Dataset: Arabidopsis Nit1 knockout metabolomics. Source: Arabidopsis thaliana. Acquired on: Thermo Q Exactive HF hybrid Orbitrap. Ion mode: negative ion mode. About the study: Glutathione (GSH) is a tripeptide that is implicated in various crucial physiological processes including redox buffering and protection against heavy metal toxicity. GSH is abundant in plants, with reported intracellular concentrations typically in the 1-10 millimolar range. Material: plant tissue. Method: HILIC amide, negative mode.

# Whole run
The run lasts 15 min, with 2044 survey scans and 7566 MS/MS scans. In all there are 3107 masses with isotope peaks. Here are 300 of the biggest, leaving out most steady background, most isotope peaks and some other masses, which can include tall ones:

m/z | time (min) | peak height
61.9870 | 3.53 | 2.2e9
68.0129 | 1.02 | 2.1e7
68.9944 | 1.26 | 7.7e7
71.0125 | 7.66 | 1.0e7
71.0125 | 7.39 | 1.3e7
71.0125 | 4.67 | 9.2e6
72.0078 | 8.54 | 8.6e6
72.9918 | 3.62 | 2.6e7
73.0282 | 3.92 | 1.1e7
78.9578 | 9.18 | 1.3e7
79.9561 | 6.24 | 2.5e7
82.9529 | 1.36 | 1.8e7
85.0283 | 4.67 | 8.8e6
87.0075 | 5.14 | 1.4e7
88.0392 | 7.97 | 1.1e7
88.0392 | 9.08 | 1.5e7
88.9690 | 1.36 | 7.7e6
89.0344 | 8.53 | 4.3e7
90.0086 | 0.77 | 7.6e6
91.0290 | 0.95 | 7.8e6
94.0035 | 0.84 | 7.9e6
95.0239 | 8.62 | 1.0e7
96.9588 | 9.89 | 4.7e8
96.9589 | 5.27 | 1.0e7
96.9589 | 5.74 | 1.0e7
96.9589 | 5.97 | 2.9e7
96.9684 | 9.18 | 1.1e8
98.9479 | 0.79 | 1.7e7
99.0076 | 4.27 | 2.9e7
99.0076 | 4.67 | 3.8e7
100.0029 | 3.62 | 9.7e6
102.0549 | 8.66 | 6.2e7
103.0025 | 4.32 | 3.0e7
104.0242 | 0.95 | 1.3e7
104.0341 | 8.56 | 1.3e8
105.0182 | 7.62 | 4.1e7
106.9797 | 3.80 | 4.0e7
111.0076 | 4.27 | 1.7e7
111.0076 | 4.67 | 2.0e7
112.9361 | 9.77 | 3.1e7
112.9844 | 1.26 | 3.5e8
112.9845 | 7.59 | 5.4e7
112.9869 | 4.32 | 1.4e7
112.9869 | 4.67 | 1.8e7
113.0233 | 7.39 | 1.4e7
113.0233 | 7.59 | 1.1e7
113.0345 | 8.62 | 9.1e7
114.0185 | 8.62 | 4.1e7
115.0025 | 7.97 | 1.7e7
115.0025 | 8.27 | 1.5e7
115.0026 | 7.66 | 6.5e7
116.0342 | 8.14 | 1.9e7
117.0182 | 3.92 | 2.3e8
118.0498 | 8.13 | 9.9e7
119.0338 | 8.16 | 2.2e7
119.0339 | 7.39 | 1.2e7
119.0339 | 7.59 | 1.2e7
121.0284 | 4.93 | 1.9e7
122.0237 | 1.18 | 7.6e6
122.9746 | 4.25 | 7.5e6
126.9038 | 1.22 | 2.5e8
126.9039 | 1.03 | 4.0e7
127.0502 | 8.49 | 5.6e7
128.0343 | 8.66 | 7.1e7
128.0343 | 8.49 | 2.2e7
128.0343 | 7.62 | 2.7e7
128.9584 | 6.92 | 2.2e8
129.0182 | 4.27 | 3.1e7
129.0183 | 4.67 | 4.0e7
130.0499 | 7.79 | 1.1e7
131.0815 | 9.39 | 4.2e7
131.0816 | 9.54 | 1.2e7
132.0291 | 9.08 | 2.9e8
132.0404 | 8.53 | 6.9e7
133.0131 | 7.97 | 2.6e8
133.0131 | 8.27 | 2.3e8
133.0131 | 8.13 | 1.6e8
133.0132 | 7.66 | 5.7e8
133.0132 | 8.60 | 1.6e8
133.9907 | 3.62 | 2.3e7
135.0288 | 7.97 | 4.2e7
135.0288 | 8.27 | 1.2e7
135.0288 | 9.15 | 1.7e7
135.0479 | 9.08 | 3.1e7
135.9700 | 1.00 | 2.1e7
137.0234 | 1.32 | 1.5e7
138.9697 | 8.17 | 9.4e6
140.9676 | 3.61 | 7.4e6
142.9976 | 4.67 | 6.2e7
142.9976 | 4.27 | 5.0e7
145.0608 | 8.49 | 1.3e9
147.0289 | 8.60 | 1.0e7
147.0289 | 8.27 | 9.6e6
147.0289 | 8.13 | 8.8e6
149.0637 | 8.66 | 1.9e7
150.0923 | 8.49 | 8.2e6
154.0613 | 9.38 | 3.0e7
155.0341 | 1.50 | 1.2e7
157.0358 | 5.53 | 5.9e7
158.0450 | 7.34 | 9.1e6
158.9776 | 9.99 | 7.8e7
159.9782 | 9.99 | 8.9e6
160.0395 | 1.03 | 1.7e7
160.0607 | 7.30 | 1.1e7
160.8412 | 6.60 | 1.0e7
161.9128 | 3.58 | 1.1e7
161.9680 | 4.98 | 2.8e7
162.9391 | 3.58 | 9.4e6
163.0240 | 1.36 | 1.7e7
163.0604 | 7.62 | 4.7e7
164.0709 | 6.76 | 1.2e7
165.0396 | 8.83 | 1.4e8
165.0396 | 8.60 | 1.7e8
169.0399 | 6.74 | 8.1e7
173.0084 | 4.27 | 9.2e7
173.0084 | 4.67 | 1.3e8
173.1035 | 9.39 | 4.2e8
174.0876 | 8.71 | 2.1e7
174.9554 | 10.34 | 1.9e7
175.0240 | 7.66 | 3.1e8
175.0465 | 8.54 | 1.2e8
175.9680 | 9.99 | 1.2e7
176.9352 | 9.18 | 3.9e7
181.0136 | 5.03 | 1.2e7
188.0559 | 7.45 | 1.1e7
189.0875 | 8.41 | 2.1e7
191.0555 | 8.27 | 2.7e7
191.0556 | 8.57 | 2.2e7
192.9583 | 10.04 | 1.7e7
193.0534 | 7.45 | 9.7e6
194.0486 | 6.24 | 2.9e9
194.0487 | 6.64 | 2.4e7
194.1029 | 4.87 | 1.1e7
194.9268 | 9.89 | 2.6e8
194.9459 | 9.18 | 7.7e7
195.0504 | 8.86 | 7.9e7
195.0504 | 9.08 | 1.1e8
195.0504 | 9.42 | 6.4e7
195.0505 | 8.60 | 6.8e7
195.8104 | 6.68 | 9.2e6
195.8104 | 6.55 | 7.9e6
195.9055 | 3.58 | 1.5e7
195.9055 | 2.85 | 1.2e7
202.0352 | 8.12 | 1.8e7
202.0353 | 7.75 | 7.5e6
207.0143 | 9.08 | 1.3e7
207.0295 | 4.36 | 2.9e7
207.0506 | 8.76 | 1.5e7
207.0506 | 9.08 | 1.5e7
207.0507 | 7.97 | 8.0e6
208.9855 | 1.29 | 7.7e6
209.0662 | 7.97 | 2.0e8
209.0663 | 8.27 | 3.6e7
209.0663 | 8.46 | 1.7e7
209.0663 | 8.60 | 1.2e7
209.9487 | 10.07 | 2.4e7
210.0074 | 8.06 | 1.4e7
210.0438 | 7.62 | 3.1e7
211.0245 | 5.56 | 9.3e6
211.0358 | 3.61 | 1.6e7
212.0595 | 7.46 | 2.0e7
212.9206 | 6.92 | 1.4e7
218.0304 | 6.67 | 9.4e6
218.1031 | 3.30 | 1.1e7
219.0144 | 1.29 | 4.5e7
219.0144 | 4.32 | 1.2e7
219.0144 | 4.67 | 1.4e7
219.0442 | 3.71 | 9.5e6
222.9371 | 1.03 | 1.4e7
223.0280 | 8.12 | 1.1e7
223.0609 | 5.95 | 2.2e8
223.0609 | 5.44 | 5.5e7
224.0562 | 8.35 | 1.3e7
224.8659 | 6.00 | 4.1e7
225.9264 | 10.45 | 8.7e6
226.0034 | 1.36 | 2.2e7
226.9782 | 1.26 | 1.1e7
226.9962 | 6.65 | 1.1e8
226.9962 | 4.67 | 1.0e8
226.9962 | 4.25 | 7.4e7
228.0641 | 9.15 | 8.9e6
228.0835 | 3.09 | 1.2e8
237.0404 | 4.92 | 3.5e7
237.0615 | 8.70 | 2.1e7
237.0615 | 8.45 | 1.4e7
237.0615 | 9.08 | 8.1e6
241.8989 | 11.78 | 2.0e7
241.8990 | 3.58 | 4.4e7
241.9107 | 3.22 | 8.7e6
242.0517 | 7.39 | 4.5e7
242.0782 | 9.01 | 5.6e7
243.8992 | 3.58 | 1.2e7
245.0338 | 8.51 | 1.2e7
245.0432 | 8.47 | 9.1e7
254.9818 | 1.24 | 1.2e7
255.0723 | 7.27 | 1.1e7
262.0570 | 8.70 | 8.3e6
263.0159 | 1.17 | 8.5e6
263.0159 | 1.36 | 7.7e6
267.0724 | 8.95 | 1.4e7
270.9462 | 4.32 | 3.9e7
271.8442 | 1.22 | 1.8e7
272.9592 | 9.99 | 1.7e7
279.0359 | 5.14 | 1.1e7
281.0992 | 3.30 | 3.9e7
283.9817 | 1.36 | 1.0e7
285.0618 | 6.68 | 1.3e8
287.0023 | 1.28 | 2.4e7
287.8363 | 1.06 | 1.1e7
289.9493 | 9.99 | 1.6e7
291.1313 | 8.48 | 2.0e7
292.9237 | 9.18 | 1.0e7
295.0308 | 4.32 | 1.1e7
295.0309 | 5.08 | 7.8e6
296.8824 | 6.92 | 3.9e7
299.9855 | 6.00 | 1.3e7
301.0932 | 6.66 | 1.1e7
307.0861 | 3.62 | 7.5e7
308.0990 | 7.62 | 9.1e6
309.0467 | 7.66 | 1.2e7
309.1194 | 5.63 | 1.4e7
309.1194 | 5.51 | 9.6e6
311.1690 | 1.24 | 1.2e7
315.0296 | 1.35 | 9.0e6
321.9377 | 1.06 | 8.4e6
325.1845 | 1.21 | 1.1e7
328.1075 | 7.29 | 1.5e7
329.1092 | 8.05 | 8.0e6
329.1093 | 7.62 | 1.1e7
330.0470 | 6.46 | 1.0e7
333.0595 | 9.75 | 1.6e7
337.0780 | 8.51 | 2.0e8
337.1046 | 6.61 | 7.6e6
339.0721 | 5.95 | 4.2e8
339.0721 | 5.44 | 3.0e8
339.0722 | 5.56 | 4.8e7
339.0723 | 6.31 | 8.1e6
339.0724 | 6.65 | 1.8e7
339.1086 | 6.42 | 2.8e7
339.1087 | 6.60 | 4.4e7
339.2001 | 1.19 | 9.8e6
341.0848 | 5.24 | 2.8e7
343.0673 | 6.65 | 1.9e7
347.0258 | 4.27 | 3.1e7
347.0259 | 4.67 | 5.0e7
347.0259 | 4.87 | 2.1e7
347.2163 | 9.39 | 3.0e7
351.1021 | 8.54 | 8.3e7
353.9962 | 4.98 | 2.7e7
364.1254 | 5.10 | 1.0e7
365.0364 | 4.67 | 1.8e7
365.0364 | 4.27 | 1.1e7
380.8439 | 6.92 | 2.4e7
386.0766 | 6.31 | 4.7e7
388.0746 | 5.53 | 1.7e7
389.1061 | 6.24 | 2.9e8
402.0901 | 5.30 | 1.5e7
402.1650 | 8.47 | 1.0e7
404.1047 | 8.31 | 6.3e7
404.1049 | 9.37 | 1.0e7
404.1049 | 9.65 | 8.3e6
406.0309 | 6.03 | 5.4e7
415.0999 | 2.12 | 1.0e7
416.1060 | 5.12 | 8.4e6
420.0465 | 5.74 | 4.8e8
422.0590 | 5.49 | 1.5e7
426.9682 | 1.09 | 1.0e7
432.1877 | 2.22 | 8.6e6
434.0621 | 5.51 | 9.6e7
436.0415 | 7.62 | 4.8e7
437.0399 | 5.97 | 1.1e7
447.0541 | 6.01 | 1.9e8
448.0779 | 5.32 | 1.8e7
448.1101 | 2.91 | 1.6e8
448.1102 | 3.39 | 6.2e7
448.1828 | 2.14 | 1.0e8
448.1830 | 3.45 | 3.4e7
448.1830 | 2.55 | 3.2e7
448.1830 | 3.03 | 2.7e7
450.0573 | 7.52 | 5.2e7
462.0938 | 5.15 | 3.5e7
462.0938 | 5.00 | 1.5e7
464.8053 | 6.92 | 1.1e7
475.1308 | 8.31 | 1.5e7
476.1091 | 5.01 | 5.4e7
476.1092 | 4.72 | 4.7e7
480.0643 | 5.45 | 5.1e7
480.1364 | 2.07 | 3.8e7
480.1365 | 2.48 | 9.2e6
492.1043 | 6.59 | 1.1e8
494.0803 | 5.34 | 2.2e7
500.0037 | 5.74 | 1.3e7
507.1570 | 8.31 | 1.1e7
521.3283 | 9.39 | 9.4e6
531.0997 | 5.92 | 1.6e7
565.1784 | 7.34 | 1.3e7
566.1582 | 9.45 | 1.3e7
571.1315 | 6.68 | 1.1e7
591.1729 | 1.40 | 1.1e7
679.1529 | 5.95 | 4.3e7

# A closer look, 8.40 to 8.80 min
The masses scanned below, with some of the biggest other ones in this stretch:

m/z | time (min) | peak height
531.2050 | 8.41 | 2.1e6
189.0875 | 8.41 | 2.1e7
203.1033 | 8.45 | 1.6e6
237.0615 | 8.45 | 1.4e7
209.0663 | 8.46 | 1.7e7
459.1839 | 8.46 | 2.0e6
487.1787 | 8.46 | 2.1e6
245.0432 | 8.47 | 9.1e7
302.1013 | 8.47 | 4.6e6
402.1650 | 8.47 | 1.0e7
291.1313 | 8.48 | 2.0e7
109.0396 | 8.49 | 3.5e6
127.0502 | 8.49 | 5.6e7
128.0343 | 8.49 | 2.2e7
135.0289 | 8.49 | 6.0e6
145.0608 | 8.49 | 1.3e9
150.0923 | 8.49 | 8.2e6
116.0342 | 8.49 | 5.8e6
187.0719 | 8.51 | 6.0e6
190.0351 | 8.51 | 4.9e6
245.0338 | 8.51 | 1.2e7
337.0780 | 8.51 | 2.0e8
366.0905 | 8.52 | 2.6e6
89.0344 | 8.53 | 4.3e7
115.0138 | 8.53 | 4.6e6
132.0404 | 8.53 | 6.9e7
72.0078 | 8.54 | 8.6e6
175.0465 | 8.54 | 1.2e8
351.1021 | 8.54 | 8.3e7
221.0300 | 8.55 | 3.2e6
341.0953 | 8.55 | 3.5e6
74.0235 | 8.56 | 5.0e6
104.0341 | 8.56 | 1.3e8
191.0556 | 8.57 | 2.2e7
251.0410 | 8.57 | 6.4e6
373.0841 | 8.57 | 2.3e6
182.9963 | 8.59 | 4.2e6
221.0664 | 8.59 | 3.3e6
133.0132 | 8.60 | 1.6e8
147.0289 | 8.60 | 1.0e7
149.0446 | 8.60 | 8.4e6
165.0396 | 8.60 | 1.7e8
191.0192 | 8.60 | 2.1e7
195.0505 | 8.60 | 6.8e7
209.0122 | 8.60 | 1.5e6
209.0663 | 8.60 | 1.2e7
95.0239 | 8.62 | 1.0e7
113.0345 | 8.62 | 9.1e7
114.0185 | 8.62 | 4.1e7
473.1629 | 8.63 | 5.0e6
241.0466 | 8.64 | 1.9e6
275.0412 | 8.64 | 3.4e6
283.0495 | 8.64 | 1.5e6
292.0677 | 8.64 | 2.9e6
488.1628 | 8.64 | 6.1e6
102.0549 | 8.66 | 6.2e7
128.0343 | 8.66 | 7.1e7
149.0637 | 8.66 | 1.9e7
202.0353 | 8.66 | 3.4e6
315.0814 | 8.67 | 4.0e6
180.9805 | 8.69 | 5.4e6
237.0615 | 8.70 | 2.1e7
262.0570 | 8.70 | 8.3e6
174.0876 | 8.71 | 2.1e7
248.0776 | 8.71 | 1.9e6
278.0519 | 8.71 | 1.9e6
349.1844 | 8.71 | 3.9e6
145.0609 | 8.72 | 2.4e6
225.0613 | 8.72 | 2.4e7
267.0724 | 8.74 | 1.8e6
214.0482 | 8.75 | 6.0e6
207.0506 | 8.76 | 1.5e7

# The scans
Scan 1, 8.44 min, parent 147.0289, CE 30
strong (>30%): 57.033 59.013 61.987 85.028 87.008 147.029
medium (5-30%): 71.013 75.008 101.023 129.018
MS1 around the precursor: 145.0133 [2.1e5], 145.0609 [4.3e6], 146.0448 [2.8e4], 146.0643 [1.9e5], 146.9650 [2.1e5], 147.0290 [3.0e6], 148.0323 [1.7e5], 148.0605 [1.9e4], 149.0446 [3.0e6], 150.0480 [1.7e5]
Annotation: The ion is C5H7O5-.
Peak assignments:
- m/z 57.033 C3H5O- loss of C2H2O4
- m/z 59.013 C2H3O2- loss of C3H4O3
- m/z 71.013 C3H3O2- loss of C2H4O3
- m/z 75.008 C2H3O3- loss of C3H4O2
- m/z 85.028 C4H5O2- loss of CH2O3
- m/z 87.008 C3H3O3- loss of C2H4O2
- m/z 101.023 C4H5O3- loss of CH2O2
- m/z 129.018 C5H5O4- loss of H2O
- m/z 147.029 C5H7O5- (precursor)

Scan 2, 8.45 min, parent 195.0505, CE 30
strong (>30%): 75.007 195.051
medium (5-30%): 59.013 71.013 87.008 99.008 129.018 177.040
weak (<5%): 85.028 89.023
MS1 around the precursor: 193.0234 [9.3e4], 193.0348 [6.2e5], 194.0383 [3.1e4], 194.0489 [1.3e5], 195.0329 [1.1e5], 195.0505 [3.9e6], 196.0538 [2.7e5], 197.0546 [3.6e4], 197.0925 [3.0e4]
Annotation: [M-H]- of C6H12O7. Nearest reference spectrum Gluconic acid, O=C(O)C(O)C(O)C(O)C(O)CO; the fit is partial, so an isomer is as likely. (Organic oxygen compounds > Organooxygen compounds).
Peak assignments:
- m/z 59.013 C2H3O2-
- m/z 71.013 C3H3O2-
- m/z 75.007 C2H3O3-
- m/z 85.028 C4H5O2-
- m/z 87.008 C3H3O3-
- m/z 89.023 C3H5O3-
- m/z 99.008 C4H3O3-
- m/z 129.018 C5H5O4-
- m/z 177.040 C6H9O6- loss of H2O
- m/z 195.051 C6H11O7- (precursor)

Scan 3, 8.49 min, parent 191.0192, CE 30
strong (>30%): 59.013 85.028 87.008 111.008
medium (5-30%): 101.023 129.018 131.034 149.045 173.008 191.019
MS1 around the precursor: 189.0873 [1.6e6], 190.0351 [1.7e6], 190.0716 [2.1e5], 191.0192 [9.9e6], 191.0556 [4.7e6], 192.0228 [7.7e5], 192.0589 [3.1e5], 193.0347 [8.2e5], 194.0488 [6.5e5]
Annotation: Ion C6H7O7-, likely [M-H]- of C6H8O7; structure open.
Structure candidates for C6H8O7 [M-H]-, most likely first:
- Citric acid, O=C(O)CC(O)(CC(=O)O)C(=O)O: 44%
- Isocitric acid, O=C(O)CC(C(=O)O)C(O)C(=O)O: 8%
- 2,3,4,5-tetrahydroxy-6-oxohex-2-enoic acid, O=CC(O)C(O)C(O)=C(O)C(=O)O: 7%
- something else: 41%
Peak assignments:
- m/z 59.013 C2H3O2-
- m/z 85.028 C4H5O2-
- m/z 87.008 C3H3O3-
- m/z 101.023 C4H5O3- loss of C2H2O4
- m/z 111.008 C5H3O3- loss of CH4O4
- m/z 129.018 C5H5O4- loss of CH2O3
- m/z 173.008 C6H5O6- loss of H2O
- m/z 191.019 C6H7O7- (precursor)

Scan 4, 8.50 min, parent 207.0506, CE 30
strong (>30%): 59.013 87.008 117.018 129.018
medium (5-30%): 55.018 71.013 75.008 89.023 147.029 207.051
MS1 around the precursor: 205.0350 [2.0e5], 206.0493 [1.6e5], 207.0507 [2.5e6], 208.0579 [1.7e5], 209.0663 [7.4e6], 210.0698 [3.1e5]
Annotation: The ion is C7H11O7-.
Peak assignments:
- m/z 55.018 C3H3O-
- m/z 59.013 C2H3O2-
- m/z 71.013 C3H3O2-
- m/z 75.008 C2H3O3-
- m/z 87.008 C3H3O3-
- m/z 89.023 C3H5O3-
- m/z 117.018 C4H5O4- loss of C3H6O3
- m/z 129.018 C5H5O4- loss of C2H6O3
- m/z 147.029 C5H7O5- loss of C2H4O2
- m/z 207.051 C7H11O7- (precursor)

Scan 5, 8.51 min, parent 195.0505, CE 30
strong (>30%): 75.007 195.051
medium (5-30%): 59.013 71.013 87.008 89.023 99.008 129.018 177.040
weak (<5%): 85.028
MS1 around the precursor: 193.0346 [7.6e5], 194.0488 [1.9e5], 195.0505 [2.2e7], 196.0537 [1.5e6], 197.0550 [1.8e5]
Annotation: C6H12O7, [M-H]-: Gluconic acid or an isomer (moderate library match). OC(=O)C(O)C(O)C(O)C(O)CO.
Peak assignments:
- m/z 59.013 C2H3O2-
- m/z 71.013 C3H3O2-
- m/z 75.007 C2H3O3-
- m/z 85.028 C4H5O2-
- m/z 87.008 C3H3O3-
- m/z 89.023 C3H5O3-
- m/z 99.008 C4H3O3-
- m/z 129.018 C5H5O4-
- m/z 177.040 C6H9O6- loss of H2O
- m/z 195.051 C6H11O7- (precursor)

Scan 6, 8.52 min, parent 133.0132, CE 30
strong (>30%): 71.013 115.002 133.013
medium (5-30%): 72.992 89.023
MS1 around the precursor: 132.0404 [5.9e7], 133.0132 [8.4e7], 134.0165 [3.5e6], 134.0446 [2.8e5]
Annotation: The ion is C4H5O5-.
Peak assignments:
- m/z 71.013 C3H3O2- loss of CH2O3
- m/z 72.992 C2HO3- loss of C2H4O2
- m/z 89.023 C3H5O3- loss of CO2
- m/z 115.002 C4H3O4- loss of H2O
- m/z 133.013 C4H5O5- (precursor)

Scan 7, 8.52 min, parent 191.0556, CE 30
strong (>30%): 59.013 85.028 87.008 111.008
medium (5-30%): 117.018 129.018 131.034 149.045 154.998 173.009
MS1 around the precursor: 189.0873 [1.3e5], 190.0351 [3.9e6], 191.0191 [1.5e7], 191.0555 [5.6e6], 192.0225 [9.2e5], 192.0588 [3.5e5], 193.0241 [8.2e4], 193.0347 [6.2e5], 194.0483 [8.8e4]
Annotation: The ion is C7H11O6-.
Peak assignments:
- m/z 59.013 C2H3O2-
- m/z 85.028 C4H5O2-
- m/z 87.008 C3H3O3-
- m/z 111.008 C5H3O3-
- m/z 117.018 C4H5O4- loss of C3H6O2
- m/z 129.018 C5H5O4- loss of C2H6O2
- m/z 131.034 C5H7O4- loss of C2H4O2
- m/z 149.045 C5H9O5- loss of C2H2O

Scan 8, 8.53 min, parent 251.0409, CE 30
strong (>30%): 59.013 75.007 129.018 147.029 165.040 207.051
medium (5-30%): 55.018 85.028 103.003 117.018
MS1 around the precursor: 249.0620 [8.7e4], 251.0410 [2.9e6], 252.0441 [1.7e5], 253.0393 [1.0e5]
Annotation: Ion C8H11O9-, likely [M-H]- of C8H12O9; structure open.
Peak assignments:
- m/z 55.018 C3H3O-
- m/z 59.013 C2H3O2-
- m/z 75.007 C2H3O3-
- m/z 85.028 C4H5O2-
- m/z 103.003 C3H3O4-
- m/z 117.018 C4H5O4-
- m/z 129.018 C5H5O4-
- m/z 147.029 C5H7O5-
- m/z 165.040 C5H9O6- loss of C3H2O3
- m/z 207.051 C7H11O7- loss of CO2

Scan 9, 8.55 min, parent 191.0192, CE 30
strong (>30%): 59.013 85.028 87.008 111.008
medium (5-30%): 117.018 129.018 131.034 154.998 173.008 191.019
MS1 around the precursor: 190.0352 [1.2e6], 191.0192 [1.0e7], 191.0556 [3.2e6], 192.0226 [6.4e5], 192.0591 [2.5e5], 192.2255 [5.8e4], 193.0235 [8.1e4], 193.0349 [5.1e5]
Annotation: Ion C6H7O7-, likely [M-H]- of C6H8O7; structure open.
Structure candidates for C6H8O7 [M-H]-, most likely first:
- Citric acid, O=C(O)CC(O)(CC(=O)O)C(=O)O: 44%
- Isocitric acid, O=C(O)CC(C(=O)O)C(O)C(=O)O: 8%
- 2,3,4,5-tetrahydroxy-6-oxohex-2-enoic acid, O=CC(O)C(O)C(O)=C(O)C(=O)O: 7%
- something else: 41%
Peak assignments:
- m/z 59.013 C2H3O2-
- m/z 85.028 C4H5O2-
- m/z 87.008 C3H3O3-
- m/z 111.008 C5H3O3- loss of CH4O4
- m/z 117.018 C4H5O4- loss of C2H2O3
- m/z 129.018 C5H5O4- loss of CH2O3
- m/z 173.008 C6H5O6- loss of H2O
- m/z 191.019 C6H7O7- (precursor)

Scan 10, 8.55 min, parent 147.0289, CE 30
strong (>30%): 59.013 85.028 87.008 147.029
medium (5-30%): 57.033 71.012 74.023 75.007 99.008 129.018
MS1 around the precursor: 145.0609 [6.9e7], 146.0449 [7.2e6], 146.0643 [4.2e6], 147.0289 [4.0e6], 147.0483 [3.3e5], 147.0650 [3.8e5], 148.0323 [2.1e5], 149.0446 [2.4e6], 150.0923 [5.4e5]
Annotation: Comes out with scan 8, whose fragments include this mass, so it may be a piece formed before the scan. Going by this scan only: The ion is C5H7O5-.
Peak assignments:
- m/z 57.033 C3H5O- loss of C2H2O4
- m/z 59.013 C2H3O2- loss of C3H4O3
- m/z 71.012 C3H3O2- loss of C2H4O3
- m/z 75.007 C2H3O3- loss of C3H4O2
- m/z 85.028 C4H5O2- loss of CH2O3
- m/z 87.008 C3H3O3- loss of C2H4O2
- m/z 99.008 C4H3O3- loss of CH4O2
- m/z 129.018 C5H5O4- loss of H2O
- m/z 147.029 C5H7O5- (precursor)

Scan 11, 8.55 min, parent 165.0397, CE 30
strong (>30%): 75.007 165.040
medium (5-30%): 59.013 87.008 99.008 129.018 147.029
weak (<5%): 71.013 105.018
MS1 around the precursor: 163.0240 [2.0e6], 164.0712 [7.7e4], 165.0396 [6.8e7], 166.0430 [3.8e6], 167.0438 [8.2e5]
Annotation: The ion is C5H9O6-.
Peak assignments:
- m/z 59.013 C2H3O2-
- m/z 71.013 C3H3O2- loss of C2H6O4
- m/z 75.007 C2H3O3- loss of C3H6O3
- m/z 87.008 C3H3O3- loss of C2H6O3
- m/z 99.008 C4H3O3-
- m/z 105.018 C3H5O4- loss of C2H4O2
- m/z 129.018 C5H5O4- loss of 2 H2O
- m/z 147.029 C5H7O5- loss of H2O
- m/z 165.040 C5H9O6- (precursor)

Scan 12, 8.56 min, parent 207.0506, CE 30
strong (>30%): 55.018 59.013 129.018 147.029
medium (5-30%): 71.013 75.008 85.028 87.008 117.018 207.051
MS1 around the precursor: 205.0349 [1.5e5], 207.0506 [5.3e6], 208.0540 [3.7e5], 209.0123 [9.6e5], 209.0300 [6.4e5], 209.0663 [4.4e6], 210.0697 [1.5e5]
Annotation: The ion is C7H11O7-.
Peak assignments:
- m/z 55.018 C3H3O-
- m/z 59.013 C2H3O2-
- m/z 71.013 C3H3O2-
- m/z 75.008 C2H3O3-
- m/z 85.028 C4H5O2-
- m/z 87.008 C3H3O3-
- m/z 117.018 C4H5O4- loss of C3H6O3
- m/z 129.018 C5H5O4- loss of C2H6O3
- m/z 147.029 C5H7O5- loss of C2H4O2
- m/z 207.051 C7H11O7- (precursor)

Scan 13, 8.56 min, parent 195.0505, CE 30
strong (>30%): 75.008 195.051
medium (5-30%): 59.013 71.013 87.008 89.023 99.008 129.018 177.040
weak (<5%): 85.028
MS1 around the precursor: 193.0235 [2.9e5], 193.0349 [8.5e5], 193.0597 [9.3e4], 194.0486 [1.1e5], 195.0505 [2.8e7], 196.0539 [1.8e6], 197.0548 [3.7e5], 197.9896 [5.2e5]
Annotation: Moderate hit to Gluconic acid, O=C(O)C(O)C(O)C(O)C(O)CO; C6H12O7 as [M-H]-. The formula is firmer than the structure. Compound class: Organooxygen compounds.
Peak assignments:
- m/z 59.013 C2H3O2-
- m/z 71.013 C3H3O2-
- m/z 75.008 C2H3O3-
- m/z 85.028 C4H5O2-
- m/z 87.008 C3H3O3-
- m/z 89.023 C3H5O3-
- m/z 99.008 C4H3O3-
- m/z 129.018 C5H5O4-
- m/z 177.040 C6H9O6- loss of H2O
- m/z 195.051 C6H11O7- (precursor)

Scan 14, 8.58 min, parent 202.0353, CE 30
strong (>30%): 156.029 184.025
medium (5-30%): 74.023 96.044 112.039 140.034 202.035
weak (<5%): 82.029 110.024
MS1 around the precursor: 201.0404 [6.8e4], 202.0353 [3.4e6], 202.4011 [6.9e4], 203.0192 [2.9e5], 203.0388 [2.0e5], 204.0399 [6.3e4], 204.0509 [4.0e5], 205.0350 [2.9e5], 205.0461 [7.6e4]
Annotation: The ion is C7H8NO6-. Class: Carboxylic acids and derivatives.
Peak assignments:
- m/z 74.023 C2H4NO2-
- m/z 82.029 C4H4NO-
- m/z 96.044 C5H6NO-
- m/z 110.024 C5H4NO2- loss of C2H4O4
- m/z 112.039 C5H6NO2- loss of C2H2O4
- m/z 140.034 C6H6NO3- loss of CH2O3
- m/z 156.029 C6H6NO4- loss of CH2O2
- m/z 184.025 C7H6NO5- loss of H2O
- m/z 202.035 C7H8NO6- (precursor)

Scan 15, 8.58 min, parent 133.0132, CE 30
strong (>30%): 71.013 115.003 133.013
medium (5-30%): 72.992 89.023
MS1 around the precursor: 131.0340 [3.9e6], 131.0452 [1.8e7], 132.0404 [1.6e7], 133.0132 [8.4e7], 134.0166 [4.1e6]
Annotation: The ion is C4H5O5-.
Peak assignments:
- m/z 71.013 C3H3O2- loss of CH2O3
- m/z 72.992 C2HO3- loss of C2H4O2
- m/z 89.023 C3H5O3- loss of CO2
- m/z 115.003 C4H3O4- loss of H2O
- m/z 133.013 C4H5O5- (precursor)

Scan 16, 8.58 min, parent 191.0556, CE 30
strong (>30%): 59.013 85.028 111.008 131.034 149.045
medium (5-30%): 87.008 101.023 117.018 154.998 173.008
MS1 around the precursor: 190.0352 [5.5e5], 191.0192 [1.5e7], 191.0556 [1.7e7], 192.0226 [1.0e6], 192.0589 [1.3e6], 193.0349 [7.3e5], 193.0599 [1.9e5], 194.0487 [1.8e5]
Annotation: The ion is C7H11O6-.
Peak assignments:
- m/z 59.013 C2H3O2-
- m/z 85.028 C4H5O2-
- m/z 87.008 C3H3O3-
- m/z 101.023 C4H5O3- loss of C3H6O3
- m/z 111.008 C5H3O3-
- m/z 117.018 C4H5O4- loss of C3H6O2
- m/z 131.034 C5H7O4- loss of C2H4O2
- m/z 149.045 C5H9O5- loss of C2H2O

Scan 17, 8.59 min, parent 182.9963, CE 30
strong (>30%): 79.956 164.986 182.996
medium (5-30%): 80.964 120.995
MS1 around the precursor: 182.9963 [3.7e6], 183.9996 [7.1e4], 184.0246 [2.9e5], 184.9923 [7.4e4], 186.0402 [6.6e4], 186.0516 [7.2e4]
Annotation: Ion C4H7O6S-, likely [M-H]- of C4H8O6S; structure open.
Structure candidates for C4H8O6S [M-H]-, most likely first:
- 2-hydroxy-4-sulfobutanoic acid, O=C(O)C(O)CCS(=O)(=O)O: 22%
- 3-hydroxy-4-sulfobutanoic acid, O=C(O)CC(O)CS(=O)(=O)O: 4%
- O=C(O)CCC(O)S(=O)(=O)O (in silico): 3%
- something else: 71%
Peak assignments:
- m/z 80.964 HO3S-
- m/z 120.995 C3H5O3S- loss of CH2O3
- m/z 164.986 C4H5O5S- loss of H2O
- m/z 182.996 C4H7O6S- (precursor)

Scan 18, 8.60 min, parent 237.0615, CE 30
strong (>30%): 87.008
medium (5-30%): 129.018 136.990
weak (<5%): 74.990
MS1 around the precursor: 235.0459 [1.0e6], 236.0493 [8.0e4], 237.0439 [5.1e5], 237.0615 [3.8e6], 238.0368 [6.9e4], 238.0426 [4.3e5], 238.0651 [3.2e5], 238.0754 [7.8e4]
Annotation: The ion is C8H13O8-.
Peak assignments:
- m/z 87.008 C3H3O3-
- m/z 129.018 C5H5O4-

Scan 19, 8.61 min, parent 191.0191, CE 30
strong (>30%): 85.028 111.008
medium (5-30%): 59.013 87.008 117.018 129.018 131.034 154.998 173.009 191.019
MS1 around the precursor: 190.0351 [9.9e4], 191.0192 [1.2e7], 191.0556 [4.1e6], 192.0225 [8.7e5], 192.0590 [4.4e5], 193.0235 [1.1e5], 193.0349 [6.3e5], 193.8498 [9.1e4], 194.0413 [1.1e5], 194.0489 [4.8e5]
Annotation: Ion C6H7O7-, likely [M-H]- of C6H8O7; structure open.
Structure candidates for C6H8O7 [M-H]-, most likely first:
- Citric acid, O=C(O)CC(O)(CC(=O)O)C(=O)O: 44%
- Isocitric acid, O=C(O)CC(C(=O)O)C(O)C(=O)O: 8%
- 2,3,4,5-tetrahydroxy-6-oxohex-2-enoic acid, O=CC(O)C(O)C(O)=C(O)C(=O)O: 7%
- something else: 41%
Peak assignments:
- m/z 59.013 C2H3O2-
- m/z 85.028 C4H5O2-
- m/z 87.008 C3H3O3-
- m/z 111.008 C5H3O3- loss of CH4O4
- m/z 117.018 C4H5O4- loss of C2H2O3
- m/z 129.018 C5H5O4- loss of CH2O3
- m/z 173.009 C6H5O6- loss of H2O
- m/z 191.019 C6H7O7- (precursor)

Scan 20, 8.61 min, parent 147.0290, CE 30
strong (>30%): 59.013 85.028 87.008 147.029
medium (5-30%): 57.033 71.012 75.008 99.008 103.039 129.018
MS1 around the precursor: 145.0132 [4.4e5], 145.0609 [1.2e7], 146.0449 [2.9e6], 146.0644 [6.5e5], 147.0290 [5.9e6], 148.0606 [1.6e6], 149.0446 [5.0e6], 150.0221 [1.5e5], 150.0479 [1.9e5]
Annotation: Appears at about the same time as scan 8, whose fragments include this mass, so it may be a piece formed before the scan. Going by this scan only: The ion is C5H7O5-.
Peak assignments:
- m/z 57.033 C3H5O- loss of C2H2O4
- m/z 59.013 C2H3O2- loss of C3H4O3
- m/z 71.012 C3H3O2- loss of C2H4O3
- m/z 75.008 C2H3O3- loss of C3H4O2
- m/z 85.028 C4H5O2- loss of CH2O3
- m/z 87.008 C3H3O3- loss of C2H4O2
- m/z 99.008 C4H3O3- loss of CH4O2
- m/z 103.039 C4H7O3- loss of CO2
- m/z 129.018 C5H5O4- loss of H2O
- m/z 147.029 C5H7O5- (precursor)

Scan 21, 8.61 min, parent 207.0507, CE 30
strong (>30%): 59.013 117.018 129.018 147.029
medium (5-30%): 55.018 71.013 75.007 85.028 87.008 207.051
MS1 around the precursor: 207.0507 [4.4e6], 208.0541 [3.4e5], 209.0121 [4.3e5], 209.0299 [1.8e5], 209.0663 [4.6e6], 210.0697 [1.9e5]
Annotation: Level 3: related to the [M+HCOO]- ion of Ribono-1,4-lactone, O=C1OC(CO)C(O)C1O, with +CH2 (+14.0157 Da). Ion C7H11O7-, neutral C6H10O5. The scaffold is a hypothesis.
Peak assignments:
- m/z 59.013 C2H3O2-
- m/z 71.013 C3H3O2-
- m/z 75.007 C2H3O3-
- m/z 85.028 C4H5O2-
- m/z 129.018 C5H5O4- loss of C2H6O3
- m/z 147.029 C5H7O5- loss of C2H4O2
- m/z 207.051 C7H11O7- (precursor)

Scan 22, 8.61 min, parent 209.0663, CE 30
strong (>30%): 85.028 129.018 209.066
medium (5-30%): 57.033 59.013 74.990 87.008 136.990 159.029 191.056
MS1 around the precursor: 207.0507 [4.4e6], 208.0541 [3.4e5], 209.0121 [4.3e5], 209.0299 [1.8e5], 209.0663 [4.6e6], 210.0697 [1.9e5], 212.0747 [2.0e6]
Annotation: The ion is C7H13O7-.
Peak assignments:
- m/z 57.033 C3H5O-
- m/z 59.013 C2H3O2-
- m/z 85.028 C4H5O2-
- m/z 87.008 C3H3O3-
- m/z 129.018 C5H5O4-
- m/z 159.029 C6H7O5-
- m/z 191.056 C7H11O6- loss of H2O
- m/z 209.066 C7H13O7- (precursor)

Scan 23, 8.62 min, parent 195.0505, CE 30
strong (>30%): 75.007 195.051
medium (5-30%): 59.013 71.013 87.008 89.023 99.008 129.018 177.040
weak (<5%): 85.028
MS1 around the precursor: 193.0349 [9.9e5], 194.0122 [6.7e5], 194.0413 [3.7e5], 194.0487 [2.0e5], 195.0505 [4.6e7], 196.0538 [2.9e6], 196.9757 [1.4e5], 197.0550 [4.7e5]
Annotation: [M-H]- of C6H12O7. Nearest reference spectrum Gluconic acid, C(O)(C(O)CO)C(O)C(O)C(=O)O; the fit is partial, so an isomer is as likely. Belongs to Organic oxygen compounds > Organooxygen compounds.
Peak assignments:
- m/z 59.013 C2H3O2-
- m/z 71.013 C3H3O2-
- m/z 75.007 C2H3O3-
- m/z 85.028 C4H5O2-
- m/z 87.008 C3H3O3-
- m/z 89.023 C3H5O3-
- m/z 99.008 C4H3O3-
- m/z 129.018 C5H5O4-
- m/z 177.040 C6H9O6- loss of H2O
- m/z 195.051 C6H11O7- (precursor)

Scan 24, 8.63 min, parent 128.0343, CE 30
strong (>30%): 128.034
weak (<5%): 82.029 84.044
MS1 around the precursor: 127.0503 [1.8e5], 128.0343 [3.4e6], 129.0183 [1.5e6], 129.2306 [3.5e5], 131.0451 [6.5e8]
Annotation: The ion is C5H6NO3-. Class: Carboxylic acids and derivatives.
Peak assignments:
- m/z 82.029 C4H4NO- loss of CH2O2
- m/z 84.044 C4H6NO- loss of CO2
- m/z 128.034 C5H6NO3- (precursor)

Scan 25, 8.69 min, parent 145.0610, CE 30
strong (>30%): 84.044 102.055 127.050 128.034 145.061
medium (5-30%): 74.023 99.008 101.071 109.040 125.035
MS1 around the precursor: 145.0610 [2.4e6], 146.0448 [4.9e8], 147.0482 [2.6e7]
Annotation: Level 2: Glutamine | C5H10N2O3 | [M-H]- | NC(=O)CCC(N)C(=O)O.
Peak assignments:
- m/z 74.023 C2H4NO2- glycinate
- m/z 84.044 C4H6NO- loss of CH3NO2
- m/z 101.071 C4H9N2O- loss of CO2
- m/z 102.055 C4H8NO2- loss of HNCO
- m/z 109.040 C5H5N2O- loss of 2 H2O
- m/z 127.050 C5H7N2O2- loss of H2O
- m/z 128.034 C5H6NO3- loss of NH3
- m/z 145.061 C5H9N2O3- (precursor)

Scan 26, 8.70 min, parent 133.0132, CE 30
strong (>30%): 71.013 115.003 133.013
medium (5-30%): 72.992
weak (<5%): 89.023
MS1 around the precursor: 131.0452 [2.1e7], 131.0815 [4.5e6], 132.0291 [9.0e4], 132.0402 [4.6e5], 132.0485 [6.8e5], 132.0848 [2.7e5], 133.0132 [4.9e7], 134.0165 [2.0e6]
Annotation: The ion is C4H5O5-.
Peak assignments:
- m/z 71.013 C3H3O2- loss of CH2O3
- m/z 72.992 C2HO3- loss of C2H4O2
- m/z 89.023 C3H5O3- loss of CO2
- m/z 115.003 C4H3O4- loss of H2O
- m/z 133.013 C4H5O5- (precursor)

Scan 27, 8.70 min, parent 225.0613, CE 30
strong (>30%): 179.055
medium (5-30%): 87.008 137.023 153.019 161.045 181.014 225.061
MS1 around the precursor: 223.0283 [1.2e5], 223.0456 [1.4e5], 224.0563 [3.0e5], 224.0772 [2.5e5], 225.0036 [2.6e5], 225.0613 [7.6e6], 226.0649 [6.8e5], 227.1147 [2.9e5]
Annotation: The ion is C7H13O8-. Class: Organooxygen compounds.
Peak assignments:
- m/z 87.008 C3H3O3-
- m/z 153.019 C7H5O4-
- m/z 161.045 C6H9O5- loss of CH2O2 + H2O
- m/z 179.055 C6H11O6- loss of CH2O2
- m/z 225.061 C7H13O8- (precursor)

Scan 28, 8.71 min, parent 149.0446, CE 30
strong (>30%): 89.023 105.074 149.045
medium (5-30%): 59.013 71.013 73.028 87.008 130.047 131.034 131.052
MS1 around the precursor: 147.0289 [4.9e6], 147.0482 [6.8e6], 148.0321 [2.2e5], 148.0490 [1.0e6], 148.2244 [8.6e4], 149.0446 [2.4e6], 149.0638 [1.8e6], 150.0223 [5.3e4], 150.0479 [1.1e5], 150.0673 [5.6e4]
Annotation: The ion is C5H9O5-.
Peak assignments:
- m/z 59.013 C2H3O2- loss of C3H6O3
- m/z 71.013 C3H3O2- loss of C2H6O3
- m/z 73.028 C3H5O2- loss of C2H4O3
- m/z 87.008 C3H3O3- loss of C2H6O2
- m/z 89.023 C3H5O3- loss of C2H4O2
- m/z 131.034 C5H7O4- loss of H2O
- m/z 149.045 C5H9O5- (precursor)

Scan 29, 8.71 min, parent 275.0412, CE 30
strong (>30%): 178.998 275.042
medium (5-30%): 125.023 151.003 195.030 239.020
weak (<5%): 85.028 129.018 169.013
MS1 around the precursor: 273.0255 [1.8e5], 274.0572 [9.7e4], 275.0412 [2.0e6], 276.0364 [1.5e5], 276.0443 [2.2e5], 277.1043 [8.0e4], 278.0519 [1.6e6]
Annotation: Tentative composition C10H11O9-.
Peak assignments:
- m/z 85.028 C4H5O2-
- m/z 125.023 C6H5O3-
- m/z 129.018 C5H5O4-
- m/z 169.013 C7H5O5-
- m/z 195.030 C9H7O5- loss of CH4O4
- m/z 275.042 C10H11O9- (precursor)

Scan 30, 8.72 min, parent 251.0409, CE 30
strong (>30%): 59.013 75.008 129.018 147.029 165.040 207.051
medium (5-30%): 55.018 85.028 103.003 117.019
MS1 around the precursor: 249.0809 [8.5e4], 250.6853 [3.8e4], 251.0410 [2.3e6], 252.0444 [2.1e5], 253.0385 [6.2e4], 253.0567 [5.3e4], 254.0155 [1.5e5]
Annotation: Ion C8H11O9-, likely [M-H]- of C8H12O9; structure open.
Peak assignments:
- m/z 55.018 C3H3O-
- m/z 59.013 C2H3O2-
- m/z 75.008 C2H3O3-
- m/z 85.028 C4H5O2-
- m/z 103.003 C3H3O4-
- m/z 117.019 C4H5O4-
- m/z 129.018 C5H5O4-
- m/z 147.029 C5H7O5-
- m/z 165.040 C5H9O6- loss of C3H2O3

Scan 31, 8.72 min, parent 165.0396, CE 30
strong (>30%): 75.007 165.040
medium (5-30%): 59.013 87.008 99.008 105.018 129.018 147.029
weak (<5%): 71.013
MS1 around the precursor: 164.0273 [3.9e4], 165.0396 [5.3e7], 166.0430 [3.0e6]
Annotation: The ion is C5H9O6-.
Peak assignments:
- m/z 59.013 C2H3O2-
- m/z 71.013 C3H3O2- loss of C2H6O4
- m/z 75.007 C2H3O3- loss of C3H6O3
- m/z 87.008 C3H3O3- loss of C2H6O3
- m/z 99.008 C4H3O3-
- m/z 105.018 C3H5O4- loss of C2H4O2
- m/z 129.018 C5H5O4- loss of 2 H2O
- m/z 147.029 C5H7O5- loss of H2O
- m/z 165.040 C5H9O6- (precursor)

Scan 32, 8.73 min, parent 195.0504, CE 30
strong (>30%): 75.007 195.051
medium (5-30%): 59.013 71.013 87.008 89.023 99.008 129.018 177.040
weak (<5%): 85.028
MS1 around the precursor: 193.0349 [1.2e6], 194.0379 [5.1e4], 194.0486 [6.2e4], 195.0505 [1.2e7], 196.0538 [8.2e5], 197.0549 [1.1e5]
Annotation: Formula C6H12O7, ion [M-H]-. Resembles Gluconic acid (OC(CO)C(O)C(O)C(O)C(=O)O) but not peak for peak; possibly an isomer.
Peak assignments:
- m/z 59.013 C2H3O2-
- m/z 71.013 C3H3O2-
- m/z 75.007 C2H3O3-
- m/z 85.028 C4H5O2-
- m/z 87.008 C3H3O3-
- m/z 89.023 C3H5O3-
- m/z 99.008 C4H3O3-
- m/z 129.018 C5H5O4-
- m/z 177.040 C6H9O6- loss of H2O
- m/z 195.051 C6H11O7- (precursor)

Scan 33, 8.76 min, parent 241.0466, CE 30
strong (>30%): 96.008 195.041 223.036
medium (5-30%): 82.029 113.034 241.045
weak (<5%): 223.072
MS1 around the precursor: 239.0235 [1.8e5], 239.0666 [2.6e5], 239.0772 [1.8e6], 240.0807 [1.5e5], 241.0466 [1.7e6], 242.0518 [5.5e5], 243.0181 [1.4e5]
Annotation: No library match. Formula: undetermined. Fragments with one fitting formula: 96.008 C4H2NO2-, 82.029 C4H4NO-.

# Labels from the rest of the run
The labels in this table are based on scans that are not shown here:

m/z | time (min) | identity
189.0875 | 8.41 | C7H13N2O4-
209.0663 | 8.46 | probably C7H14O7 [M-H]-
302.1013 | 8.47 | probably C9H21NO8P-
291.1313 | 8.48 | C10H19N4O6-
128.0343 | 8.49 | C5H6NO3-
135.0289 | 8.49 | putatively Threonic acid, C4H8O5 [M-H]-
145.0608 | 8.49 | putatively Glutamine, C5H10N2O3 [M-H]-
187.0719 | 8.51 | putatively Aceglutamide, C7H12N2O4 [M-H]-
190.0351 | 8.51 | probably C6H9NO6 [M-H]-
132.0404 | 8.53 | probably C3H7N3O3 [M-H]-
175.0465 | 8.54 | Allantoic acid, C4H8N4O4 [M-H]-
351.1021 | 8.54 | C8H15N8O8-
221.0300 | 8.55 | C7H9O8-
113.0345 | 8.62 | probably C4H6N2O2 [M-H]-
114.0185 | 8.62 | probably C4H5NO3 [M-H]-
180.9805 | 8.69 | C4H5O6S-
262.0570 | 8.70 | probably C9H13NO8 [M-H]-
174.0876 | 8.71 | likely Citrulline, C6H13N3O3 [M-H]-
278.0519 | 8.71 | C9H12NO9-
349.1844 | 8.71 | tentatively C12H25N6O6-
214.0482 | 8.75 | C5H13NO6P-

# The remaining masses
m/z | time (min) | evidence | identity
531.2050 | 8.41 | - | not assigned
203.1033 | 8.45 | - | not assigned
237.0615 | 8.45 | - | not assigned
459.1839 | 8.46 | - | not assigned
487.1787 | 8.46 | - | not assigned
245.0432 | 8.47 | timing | probably [M+Cl]- of the molecule that gives 209.0663 (C7H14O7)
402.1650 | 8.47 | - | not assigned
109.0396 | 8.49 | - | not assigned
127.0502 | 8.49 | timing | probably [M-H-H2O]- of the molecule that gives 145.0608 (putatively Glutamine)
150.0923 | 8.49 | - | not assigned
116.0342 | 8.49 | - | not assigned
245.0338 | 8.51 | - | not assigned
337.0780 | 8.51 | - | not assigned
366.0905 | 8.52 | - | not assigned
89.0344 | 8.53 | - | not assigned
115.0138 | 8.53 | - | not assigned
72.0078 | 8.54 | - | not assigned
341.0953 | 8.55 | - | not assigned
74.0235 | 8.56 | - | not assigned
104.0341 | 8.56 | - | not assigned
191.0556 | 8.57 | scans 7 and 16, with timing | C7H11O6-, probably an in-source fragment of the molecule that gives 209.0663 (C7H13O7-)
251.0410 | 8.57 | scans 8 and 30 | probably C8H12O9 [M-H]-
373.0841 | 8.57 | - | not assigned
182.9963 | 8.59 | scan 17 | probably C4H8O6S [M-H]-
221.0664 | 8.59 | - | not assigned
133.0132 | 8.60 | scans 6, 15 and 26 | C4H5O5-
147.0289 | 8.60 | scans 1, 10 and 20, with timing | C5H7O5-, probably an in-source fragment of the molecule that gives 251.0410 (C8H12O9)
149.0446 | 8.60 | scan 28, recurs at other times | C5H9O5- (perhaps background, or a peak's tail)
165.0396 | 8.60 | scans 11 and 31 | C5H9O6-
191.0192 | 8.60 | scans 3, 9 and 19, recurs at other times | probably C6H8O7 [M-H]- (perhaps background, or a peak's tail)
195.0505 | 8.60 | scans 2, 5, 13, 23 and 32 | tentatively Gluconic acid or an isomer, C6H12O7 [M-H]-
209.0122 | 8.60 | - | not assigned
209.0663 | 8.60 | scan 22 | C7H13O7-
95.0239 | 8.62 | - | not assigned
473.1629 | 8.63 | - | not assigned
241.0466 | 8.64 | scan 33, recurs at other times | not assigned (perhaps background, or a peak's tail)
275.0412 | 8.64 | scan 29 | tentatively C10H11O9-
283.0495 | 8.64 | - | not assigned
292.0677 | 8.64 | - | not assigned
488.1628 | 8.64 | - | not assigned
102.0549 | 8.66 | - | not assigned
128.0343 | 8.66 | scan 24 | C5H6NO3-
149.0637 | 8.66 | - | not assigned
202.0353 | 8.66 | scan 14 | C7H8NO6-
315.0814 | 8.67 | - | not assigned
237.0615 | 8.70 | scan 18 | C8H13O8-
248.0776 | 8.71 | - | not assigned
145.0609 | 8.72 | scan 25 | putatively Glutamine, C5H10N2O3 [M-H]-
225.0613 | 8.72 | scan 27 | C7H13O8-
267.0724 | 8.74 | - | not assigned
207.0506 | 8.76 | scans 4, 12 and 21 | probably C6H10O5 [M+HCOO]-

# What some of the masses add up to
- At 8.46 min, 2 masses probably come from one molecule, C7H14O7: 209.0663 [M-H]- and 245.0432 [M+Cl]-.
- At 8.49 min, 2 masses probably come from one molecule, putatively Glutamine (C5H10N2O3): 145.0608 [M-H]- and 127.0502 [M-H-H2O]-.
- At 8.57 min, 2 masses probably come from one molecule, C8H12O9: 251.0410 [M-H]- and 147.0289 fragment.